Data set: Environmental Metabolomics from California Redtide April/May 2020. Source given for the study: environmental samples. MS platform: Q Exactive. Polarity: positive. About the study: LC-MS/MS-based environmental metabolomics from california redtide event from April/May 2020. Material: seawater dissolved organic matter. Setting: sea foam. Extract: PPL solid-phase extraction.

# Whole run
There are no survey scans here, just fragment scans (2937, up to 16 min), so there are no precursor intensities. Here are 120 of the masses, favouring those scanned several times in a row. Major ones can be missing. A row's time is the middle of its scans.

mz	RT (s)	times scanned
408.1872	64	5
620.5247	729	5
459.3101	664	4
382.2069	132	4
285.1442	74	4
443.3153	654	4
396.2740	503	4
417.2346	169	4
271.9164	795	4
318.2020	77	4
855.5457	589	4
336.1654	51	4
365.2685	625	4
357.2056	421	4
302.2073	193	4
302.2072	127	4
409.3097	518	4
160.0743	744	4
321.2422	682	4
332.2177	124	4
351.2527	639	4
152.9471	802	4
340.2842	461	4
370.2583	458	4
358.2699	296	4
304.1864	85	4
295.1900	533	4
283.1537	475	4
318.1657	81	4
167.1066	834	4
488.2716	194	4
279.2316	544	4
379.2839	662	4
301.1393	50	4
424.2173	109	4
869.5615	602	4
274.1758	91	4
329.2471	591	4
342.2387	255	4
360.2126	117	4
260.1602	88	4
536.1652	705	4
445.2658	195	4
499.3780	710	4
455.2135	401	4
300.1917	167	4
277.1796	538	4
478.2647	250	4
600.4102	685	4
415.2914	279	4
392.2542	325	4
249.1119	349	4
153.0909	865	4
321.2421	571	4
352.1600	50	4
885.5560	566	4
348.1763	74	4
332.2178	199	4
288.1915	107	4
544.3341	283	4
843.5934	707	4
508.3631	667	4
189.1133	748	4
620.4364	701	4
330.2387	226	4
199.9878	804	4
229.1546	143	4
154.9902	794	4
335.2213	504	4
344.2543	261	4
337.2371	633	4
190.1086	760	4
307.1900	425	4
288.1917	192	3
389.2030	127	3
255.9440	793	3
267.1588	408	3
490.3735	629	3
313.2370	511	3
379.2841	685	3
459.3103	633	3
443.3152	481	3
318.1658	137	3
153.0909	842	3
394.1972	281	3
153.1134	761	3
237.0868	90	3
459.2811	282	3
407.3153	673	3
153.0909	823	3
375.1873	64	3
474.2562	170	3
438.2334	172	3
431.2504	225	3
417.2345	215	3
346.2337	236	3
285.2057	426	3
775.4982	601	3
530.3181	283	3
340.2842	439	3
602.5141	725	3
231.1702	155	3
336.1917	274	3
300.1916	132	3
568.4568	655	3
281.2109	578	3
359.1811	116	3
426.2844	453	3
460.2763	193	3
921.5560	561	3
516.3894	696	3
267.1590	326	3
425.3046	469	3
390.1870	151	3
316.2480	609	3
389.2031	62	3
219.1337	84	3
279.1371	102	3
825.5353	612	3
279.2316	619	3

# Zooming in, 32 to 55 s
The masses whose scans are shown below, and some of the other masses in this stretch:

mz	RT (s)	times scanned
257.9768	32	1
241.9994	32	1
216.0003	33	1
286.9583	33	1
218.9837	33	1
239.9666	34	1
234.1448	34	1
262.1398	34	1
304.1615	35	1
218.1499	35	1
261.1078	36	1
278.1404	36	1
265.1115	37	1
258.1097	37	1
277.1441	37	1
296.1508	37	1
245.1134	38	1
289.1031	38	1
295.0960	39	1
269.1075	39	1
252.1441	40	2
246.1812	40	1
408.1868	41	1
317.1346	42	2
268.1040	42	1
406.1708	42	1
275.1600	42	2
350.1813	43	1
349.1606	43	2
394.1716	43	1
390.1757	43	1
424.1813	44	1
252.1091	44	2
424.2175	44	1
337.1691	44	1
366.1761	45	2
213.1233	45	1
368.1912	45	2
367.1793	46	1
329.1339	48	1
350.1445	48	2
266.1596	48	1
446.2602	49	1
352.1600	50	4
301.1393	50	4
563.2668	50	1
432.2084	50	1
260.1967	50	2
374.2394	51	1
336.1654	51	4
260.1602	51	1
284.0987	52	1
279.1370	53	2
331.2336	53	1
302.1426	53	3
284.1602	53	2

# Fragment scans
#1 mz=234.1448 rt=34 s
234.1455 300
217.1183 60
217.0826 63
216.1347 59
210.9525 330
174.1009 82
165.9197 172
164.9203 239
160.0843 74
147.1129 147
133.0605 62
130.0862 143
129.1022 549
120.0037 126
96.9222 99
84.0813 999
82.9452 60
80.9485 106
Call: Ion C9H20N3O4+, likely [M+H]+ of C9H19N3O4; structure open. Likely class: Carboxylic acids and derivatives.
Candidates for C9H19N3O4 [M+H]+, with the chance of each:
  Seryl-lysine, NCCCCC(NC(=O)C(N)CO)C(=O)O (0.21)
  Lysyl-serine, NCCCCC(N)C(=O)NC(CO)C(=O)O (0.19)
  none of these (0.60)
Peaks:
  84.0813: C5H10N+
  129.1022: C6H13N2O+
  130.0862: C6H12NO2+
  133.0605: C4H9N2O3+
  147.1129: C6H15N2O2+ (loss of C3H5NO2)
  216.1347: C9H18N3O3+ (loss of H2O)
  217.1183: C9H17N2O4+ (loss of NH3)
  234.1455: precursor

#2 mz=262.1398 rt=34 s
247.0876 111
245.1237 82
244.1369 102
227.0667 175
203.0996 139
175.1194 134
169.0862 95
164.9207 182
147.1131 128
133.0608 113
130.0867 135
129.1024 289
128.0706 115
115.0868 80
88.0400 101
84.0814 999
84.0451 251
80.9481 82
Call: Ion C10H20N3O5+, likely [M+H]+ of C10H19N3O5; structure open. Likely class: Carboxylic acids and derivatives.
Candidates for C10H19N3O5 [M+H]+, with the chance of each:
  Alpha-Aspartyl-lysine, NCCCCC(NC(=O)C(N)CC(=O)O)C(=O)O (0.15)
  none of these (0.85)
Peaks:
  84.0451: C4H6NO+
  84.0814: C5H10N+
  88.0400: C3H6NO2+
  115.0868: C5H11N2O+
  128.0706: C6H10NO2+
  129.1024: C6H13N2O+
  130.0867: C6H12NO2+
  133.0608: C4H9N2O3+
  147.1131: C6H15N2O2+
  169.0862: C9H13O3+ (loss of CH7N3O2)

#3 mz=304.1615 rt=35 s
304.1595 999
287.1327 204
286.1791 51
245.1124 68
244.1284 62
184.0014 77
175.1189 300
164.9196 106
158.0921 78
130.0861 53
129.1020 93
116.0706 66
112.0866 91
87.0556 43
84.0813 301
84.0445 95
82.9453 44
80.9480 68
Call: Mass differences fit C5H7NO3 to 175.1189. Small ions: 158.0921 C6H12N3O2+, 130.0861 C6H12NO2+, 129.1020 C6H13N2O+, 116.0706 C5H10NO2+, 112.0866 C5H10N3+, 87.0556 C3H7N2O+, 84.0813 C5H10N+, 84.0445 C4H6NO+. Commonly read as 84.0813 (lysine or pipecolate immonium), 84.0445 (glutamate or glutamine fragment), though other structures fit.

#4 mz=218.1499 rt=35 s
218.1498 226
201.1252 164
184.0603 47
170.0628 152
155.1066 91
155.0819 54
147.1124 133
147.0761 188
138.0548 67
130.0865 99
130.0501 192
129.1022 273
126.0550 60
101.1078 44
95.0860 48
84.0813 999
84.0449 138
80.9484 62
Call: The ion is C9H20N3O3+. Likely class: Carboxylic acids and derivatives.
Peaks:
  84.0449: C4H6NO+
  84.0813: C5H10N+
  95.0860: C7H11+
  101.1078: C5H13N2+
  126.0550: C6H8NO2+
  129.1022: C6H13N2O+ (loss of C3H7NO2)
  130.0501: C5H8NO3+ (loss of C4H12N2)
  130.0865: C6H12NO2+ (loss of C3H8N2O)
  147.0761: C5H11N2O3+ (loss of C4H9N)
  147.1124: C6H15N2O2+ (loss of C3H5NO)
  155.0819: C7H11N2O2+
  218.1498: precursor

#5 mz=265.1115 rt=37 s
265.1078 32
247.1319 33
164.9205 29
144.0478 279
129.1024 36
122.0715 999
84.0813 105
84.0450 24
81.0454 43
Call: The ion is C12H17N4OS+. Likely class: Diazines.
Peaks:
  81.0454: C4H5N2+
  84.0813: C5H10N+
  122.0715: C6H8N3+
  144.0478: C6H10NOS+

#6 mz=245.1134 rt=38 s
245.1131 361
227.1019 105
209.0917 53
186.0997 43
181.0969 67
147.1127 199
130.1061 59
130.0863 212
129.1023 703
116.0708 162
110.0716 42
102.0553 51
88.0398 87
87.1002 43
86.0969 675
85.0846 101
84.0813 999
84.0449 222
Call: Tentative composition C10H17N2O5+. Likely class: Carboxylic acids and derivatives. This scan alone may not settle the call.
Peaks:
  84.0449: C4H6NO+
  84.0813: C5H10N+
  86.0969: C5H12N+
  88.0398: C3H6NO2+
  102.0553: C4H8NO2+
  116.0708: C5H10NO2+
  129.1023: C6H13N2O+
  130.0863: C6H12NO2+
  147.1127: C6H15N2O2+ (loss of C4H2O3)
  181.0969: C9H13N2O2+ (loss of CH2O2 + H2O)
  209.0917: C10H13N2O3+ (loss of 2 H2O)
  227.1019: C10H15N2O4+ (loss of H2O)
  245.1131: precursor

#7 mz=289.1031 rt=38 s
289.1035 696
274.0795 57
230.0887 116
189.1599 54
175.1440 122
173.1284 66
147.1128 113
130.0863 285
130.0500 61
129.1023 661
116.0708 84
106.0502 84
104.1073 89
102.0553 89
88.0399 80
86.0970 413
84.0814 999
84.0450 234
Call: Small ions: 147.1128 C6H15N2O2+, 130.0863 C6H12NO2+, 130.0500 C5H8NO3+, 129.1023 C6H13N2O+, 116.0708 C5H10NO2+, 106.0502 C3H8NO3+, 104.1073 C5H14NO+, 102.0553 C4H8NO2+, 88.0399 C3H6NO2+, 86.0970 C5H12N+, 84.0814 C5H10N+, 84.0450 C4H6NO+. Commonly read as 86.0970 (leucine or isoleucine immonium), 84.0814 (lysine or pipecolate immonium), 84.0450 (glutamate or glutamine fragment), though other structures fit. Candidate ion formulas, none certain: C11H17N2O7+ 0.49.

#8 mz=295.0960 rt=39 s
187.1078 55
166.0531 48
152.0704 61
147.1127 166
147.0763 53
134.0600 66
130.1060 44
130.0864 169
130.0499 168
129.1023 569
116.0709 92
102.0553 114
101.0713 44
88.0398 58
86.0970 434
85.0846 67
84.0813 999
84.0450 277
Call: Tentative composition C10H19N2O6S+. The call may need more than this one scan.
Peaks:
  84.0450: C4H6NO+
  84.0813: C5H10N+
  86.0970: C5H12N+
  88.0398: C3H6NO2+
  101.0713: C4H9N2O+
  102.0553: C4H8NO2+
  116.0709: C5H10NO2+
  129.1023: C6H13N2O+
  130.0499: C5H8NO3+
  130.0864: C6H12NO2+
  134.0600: C8H8NO+
  147.0763: C5H11N2O3+
  147.1127: C6H15N2O2+
  152.0704: C8H10NO2+
  166.0531: C5H12NO3S+
  187.1078: C8H15N2O3+

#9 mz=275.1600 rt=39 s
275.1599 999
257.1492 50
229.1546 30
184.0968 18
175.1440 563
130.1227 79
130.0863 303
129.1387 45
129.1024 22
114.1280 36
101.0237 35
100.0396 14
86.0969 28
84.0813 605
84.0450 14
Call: Ion C12H23N2O5+, likely [M+H]+ of C12H22N2O5; structure open. Likely class: Carboxylic acids and derivatives.
Candidates for C12H22N2O5 [M+H]+, with the chance of each:
  CN(C)CCCCC(NC(=O)CCC(=O)O)C(=O)O (in silico) (0.12)
  none of these (0.88)
Peaks:
  84.0813: C5H10N+
  86.0969: C5H12N+
  101.0237: C4H5O3+
  114.1280: C7H16N+
  129.1387: C7H17N2+
  130.0863: C6H12NO2+
  130.1227: C7H16NO+
  175.1440: C8H19N2O2+
  229.1546: C11H21N2O3+ (loss of CH2O2)
  257.1492: C12H21N2O4+ (loss of H2O)
  275.1599: precursor

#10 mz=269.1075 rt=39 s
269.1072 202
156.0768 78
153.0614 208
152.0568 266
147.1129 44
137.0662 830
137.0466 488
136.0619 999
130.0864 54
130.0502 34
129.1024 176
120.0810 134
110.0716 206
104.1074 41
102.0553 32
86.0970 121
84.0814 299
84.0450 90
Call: [M+H]+ of C10H13N5O4; best candidate, uncertain: Adenosine, Nc1ncnc2c1ncn2C1OC(CO)C(O)C1O. The selected precursor is its M+1 isotope peak.

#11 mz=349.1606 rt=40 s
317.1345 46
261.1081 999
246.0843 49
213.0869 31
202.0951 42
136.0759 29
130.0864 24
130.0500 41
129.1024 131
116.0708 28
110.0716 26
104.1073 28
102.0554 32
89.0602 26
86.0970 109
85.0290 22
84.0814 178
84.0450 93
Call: Tentative composition C14H25N2O8+. Another ion of the same compound would help confirm this.
Peaks:
  84.0450: C4H6NO+
  84.0814: C5H10N+
  86.0970: C5H12N+
  129.1024: C6H13N2O+
  130.0500: C5H8NO3+
  261.1081: C10H17N2O6+ (loss of C4H8O2)
  317.1345: C13H21N2O7+ (loss of CH4O)

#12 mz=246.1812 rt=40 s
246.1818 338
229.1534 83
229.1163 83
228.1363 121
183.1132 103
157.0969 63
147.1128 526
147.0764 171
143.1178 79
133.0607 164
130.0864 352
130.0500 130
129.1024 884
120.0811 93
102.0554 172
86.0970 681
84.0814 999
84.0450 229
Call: Ion C11H24N3O3+, likely [M+H]+ of C11H23N3O3; structure open. Likely class: Carboxylic acids and derivatives.
Peaks:
  84.0450: C4H6NO+
  84.0814: C5H10N+
  86.0970: C5H12N+
  102.0554: C4H8NO2+
  120.0811: C8H10N+
  129.1024: C6H13N2O+
  130.0500: C5H8NO3+
  130.0864: C6H12NO2+
  133.0607: C4H9N2O3+
  143.1178: C7H15N2O+
  147.0764: C5H11N2O3+ (loss of C6H13N)
  147.1128: C6H15N2O2+ (loss of C5H9NO)
  157.0969: C7H13N2O2+ (loss of C4H11NO)
  183.1132: C9H15N2O2+
  246.1818: precursor

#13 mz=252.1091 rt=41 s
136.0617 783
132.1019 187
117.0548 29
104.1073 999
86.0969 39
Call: The ion is C10H14N5O3+.

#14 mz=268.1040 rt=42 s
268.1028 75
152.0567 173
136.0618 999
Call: [M+H]+ of C10H13N5O4; best candidate, uncertain: Adenosine, Nc1ncnc2c1ncn2C1OC(CO)C(O)C1O. Likely class: Purine nucleosides.
Candidates for C10H13N5O4 [M+H]+, with the chance of each:
  Adenosine, Nc1ncnc2c1ncn2C1OC(CO)C(O)C1O (0.68)
  none of these (0.32)
Peaks:
  136.0618: C5H6N5+
  152.0567: C5H6N5O+
  268.1028: precursor

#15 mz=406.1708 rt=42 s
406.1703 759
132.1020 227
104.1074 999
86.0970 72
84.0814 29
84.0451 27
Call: Precursor ion composition C17H28NO10+; no structure assigned.

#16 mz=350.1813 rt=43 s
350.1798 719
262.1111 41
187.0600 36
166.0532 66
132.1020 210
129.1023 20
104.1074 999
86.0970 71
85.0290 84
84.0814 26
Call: Small ions: 132.1020 C6H14NO2+, 104.1074 C5H14NO+, 86.0970 C5H12N+, 85.0290 C4H5O2+. Commonly read as 104.1074 (choline), though other structures fit. Candidate ion formulas, none certain: C15H28NO8+ 0.42; C16H32NO3S2+ 0.12.

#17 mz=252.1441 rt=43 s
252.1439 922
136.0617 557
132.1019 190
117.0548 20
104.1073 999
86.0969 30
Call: Ion C10H22NO6+, likely [M]+ of C10H22NO6; structure open.
Candidates for C10H22NO6 [M]+, with the chance of each:
  C[N+](C)(C)CCOC(=O)C(O)C(O)C(O)CO (in silico) (0.20)
  none of these (0.80)
Peaks:
  104.1073: C5H14NO+
  132.1019: C6H14NO2+
  252.1439: precursor

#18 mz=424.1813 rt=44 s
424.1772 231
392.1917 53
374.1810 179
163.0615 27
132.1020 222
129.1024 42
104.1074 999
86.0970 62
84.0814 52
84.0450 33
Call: Small ions: 132.1020 C6H14NO2+, 104.1074 C5H14NO+, 86.0970 C5H12N+. Commonly read as 104.1074 (choline), though other structures fit.

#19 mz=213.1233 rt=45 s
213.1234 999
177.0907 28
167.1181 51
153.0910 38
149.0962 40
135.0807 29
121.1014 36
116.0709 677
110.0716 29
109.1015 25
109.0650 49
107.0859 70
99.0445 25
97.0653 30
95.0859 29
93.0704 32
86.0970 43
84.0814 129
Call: Ion C10H17N2O3+, likely [M+H]+ of C10H16N2O3; structure open. Likely class: Carboxylic acids and derivatives.
Candidates for C10H16N2O3 [M+H]+, with the chance of each:
  Pro-Pro, O=C(O)C1CCCN1C(=O)C1CCCN1 (0.32)
  none of these (0.68)
Peaks:
  84.0814: C5H10N+
  86.0970: C5H12N+
  93.0704: C7H9+
  95.0859: C7H11+
  97.0653: C6H9O+
  107.0859: C8H11+
  109.0650: C7H9O+
  116.0709: C5H10NO2+ (loss of C5H7NO)
  135.0807: C9H11O+ (loss of CH6N2O2)
  153.0910: C9H13O2+ (loss of CH4N2O)
  167.1181: C9H15N2O+ (loss of CH2O2)
  213.1234: precursor

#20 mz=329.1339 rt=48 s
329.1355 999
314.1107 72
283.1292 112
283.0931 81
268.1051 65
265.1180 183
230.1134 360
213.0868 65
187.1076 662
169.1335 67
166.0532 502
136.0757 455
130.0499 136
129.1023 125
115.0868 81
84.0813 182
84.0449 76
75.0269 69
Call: Tentative composition C14H21N2O7+.
Peaks:
  84.0449: C4H6NO+
  84.0813: C5H10N+
  115.0868: C5H11N2O+
  129.1023: C6H13N2O+
  130.0499: C5H8NO3+
  136.0757: C8H10NO+
  166.0532: C11H6N2+•
  169.1335: C9H17N2O+
  187.1076: C8H15N2O3+
  213.0868: C9H13N2O4+
  265.1180: C13H17N2O4+ (loss of CH2O2 + H2O)
  283.0931: C12H15N2O6+ (loss of C2H6O)
  283.1292: C13H19N2O5+ (loss of CH2O2)
  314.1107: C13H18N2O7+•
  329.1355: precursor

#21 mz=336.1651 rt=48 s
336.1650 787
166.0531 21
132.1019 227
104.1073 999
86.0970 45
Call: Formula only (level 4): ion C14H26NO8+; adduct uncertain.

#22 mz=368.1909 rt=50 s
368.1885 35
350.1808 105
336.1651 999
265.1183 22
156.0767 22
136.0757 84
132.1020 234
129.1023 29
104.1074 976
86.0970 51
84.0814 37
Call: Formula only (level 4): ion C15H30NO9+; adduct uncertain.
Peaks:
  86.0970: C5H12N+
  104.1074: C5H14NO+
  132.1020: C6H14NO2+
  136.0757: C8H10NO+
  336.1651: C14H26NO8+ (loss of CH4O)
  350.1808: C15H28NO8+ (loss of H2O)
  368.1885: precursor

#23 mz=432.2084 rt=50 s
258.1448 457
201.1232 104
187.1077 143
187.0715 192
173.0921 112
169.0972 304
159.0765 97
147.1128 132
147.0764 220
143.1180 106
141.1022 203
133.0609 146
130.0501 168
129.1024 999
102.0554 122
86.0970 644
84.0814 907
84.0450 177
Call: Small ions: 173.0921 C7H13N2O3+, 169.0972 C8H13N2O2+, 159.0765 C6H11N2O3+, 147.1128 C6H15N2O2+, 147.0764 C5H11N2O3+, 143.1180 C7H15N2O+, 141.1022 C7H13N2O+, 130.0501 C5H8NO3+, 129.1024 C6H13N2O+, 102.0554 C4H8NO2+, 86.0970 C5H12N+, 84.0814 C5H10N+, 84.0450 C4H6NO+. Commonly read as 86.0970 (leucine or isoleucine immonium), 84.0814 (lysine or pipecolate immonium), 84.0450 (glutamate or glutamine fragment), though other structures fit.

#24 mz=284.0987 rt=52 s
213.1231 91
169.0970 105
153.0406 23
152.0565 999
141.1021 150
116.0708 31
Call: Ion C10H14N5O5+, likely [M+H]+ of C10H13N5O5; structure open. Likely class: Purine nucleosides.
Candidates for C10H13N5O5 [M+H]+, with the chance of each:
  Guanosine, Nc1nc2c(ncn2C2OC(CO)C(O)C2O)c(=O)[nH]1 (0.17)
  Crotonoside, Nc1nc(O)nc2c1ncn2C1OC(CO)C(O)C1O (0.04)
  none of these (0.79)
Peaks:
  141.1021: C7H13N2O+
  152.0565: C5H6N5O+
  169.0970: C8H13N2O2+

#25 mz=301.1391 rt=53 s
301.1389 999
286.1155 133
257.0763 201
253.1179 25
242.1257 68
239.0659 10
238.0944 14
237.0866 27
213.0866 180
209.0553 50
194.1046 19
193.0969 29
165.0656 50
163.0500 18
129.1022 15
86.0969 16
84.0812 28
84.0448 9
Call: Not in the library, but it fragments like a known compound (CCC=NC1=C(OC)C(=NCC(=O)O)CC(O)(CO)C1) offset by +15.9949 = +O. Ion C13H21N2O6+, neutral C13H20N2O6. Treat the relationship as a lead only.
Peaks:
  193.0969: C10H13N2O2+
  213.0866: C9H13N2O4+ (loss of C4H8O2)
  242.1257: C11H18N2O4+•
  257.0763: C10H13N2O6+ (loss of C3H8)
  286.1155: C12H18N2O6+•
  301.1389: precursor

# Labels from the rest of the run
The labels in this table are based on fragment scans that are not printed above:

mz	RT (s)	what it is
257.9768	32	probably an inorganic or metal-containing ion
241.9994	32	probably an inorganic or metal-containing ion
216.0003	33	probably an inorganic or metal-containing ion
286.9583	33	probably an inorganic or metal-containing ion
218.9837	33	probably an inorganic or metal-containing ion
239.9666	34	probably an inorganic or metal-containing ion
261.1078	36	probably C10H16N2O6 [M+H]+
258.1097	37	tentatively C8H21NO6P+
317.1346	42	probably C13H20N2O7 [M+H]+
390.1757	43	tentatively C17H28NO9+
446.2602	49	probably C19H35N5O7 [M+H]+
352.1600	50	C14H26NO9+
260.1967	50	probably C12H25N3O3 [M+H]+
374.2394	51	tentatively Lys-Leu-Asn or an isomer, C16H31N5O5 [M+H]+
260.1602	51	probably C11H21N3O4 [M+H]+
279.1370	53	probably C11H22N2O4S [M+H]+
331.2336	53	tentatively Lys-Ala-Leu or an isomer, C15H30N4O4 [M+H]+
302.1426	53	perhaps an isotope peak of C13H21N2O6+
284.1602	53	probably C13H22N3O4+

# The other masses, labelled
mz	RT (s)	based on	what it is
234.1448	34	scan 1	probably C9H19N3O4 [M+H]+
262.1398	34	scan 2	probably C10H19N3O5 [M+H]+
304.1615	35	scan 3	unlabelled
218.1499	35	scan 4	C9H20N3O3+
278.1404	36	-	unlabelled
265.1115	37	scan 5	C12H17N4OS+
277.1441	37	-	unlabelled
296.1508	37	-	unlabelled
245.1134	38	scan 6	tentatively C10H17N2O5+
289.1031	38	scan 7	unlabelled
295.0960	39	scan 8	tentatively C10H19N2O6S+
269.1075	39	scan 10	perhaps an isotope peak of C10H14N5O4+
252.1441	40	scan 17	probably C10H22NO6 [M]+
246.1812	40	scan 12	probably C11H23N3O3 [M+H]+
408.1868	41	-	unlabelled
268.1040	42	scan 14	tentatively Adenosine, C10H13N5O4 [M+H]+
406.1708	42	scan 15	C17H28NO10+
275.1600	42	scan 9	probably C12H22N2O5 [M+H]+
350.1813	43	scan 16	unlabelled
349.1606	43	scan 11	tentatively C14H25N2O8+
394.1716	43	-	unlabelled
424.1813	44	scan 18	unlabelled
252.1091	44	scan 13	probably C10H14N5O3+
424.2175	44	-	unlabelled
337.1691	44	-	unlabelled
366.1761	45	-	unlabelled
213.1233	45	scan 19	probably C10H16N2O3 [M+H]+
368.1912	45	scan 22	C15H30NO9+
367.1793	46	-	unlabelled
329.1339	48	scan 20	tentatively C14H21N2O7+
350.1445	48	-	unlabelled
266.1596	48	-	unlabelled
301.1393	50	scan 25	C13H21N2O6+
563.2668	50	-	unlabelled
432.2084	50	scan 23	unlabelled
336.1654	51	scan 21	C14H26NO8+
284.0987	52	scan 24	probably C10H13N5O5 [M+H]+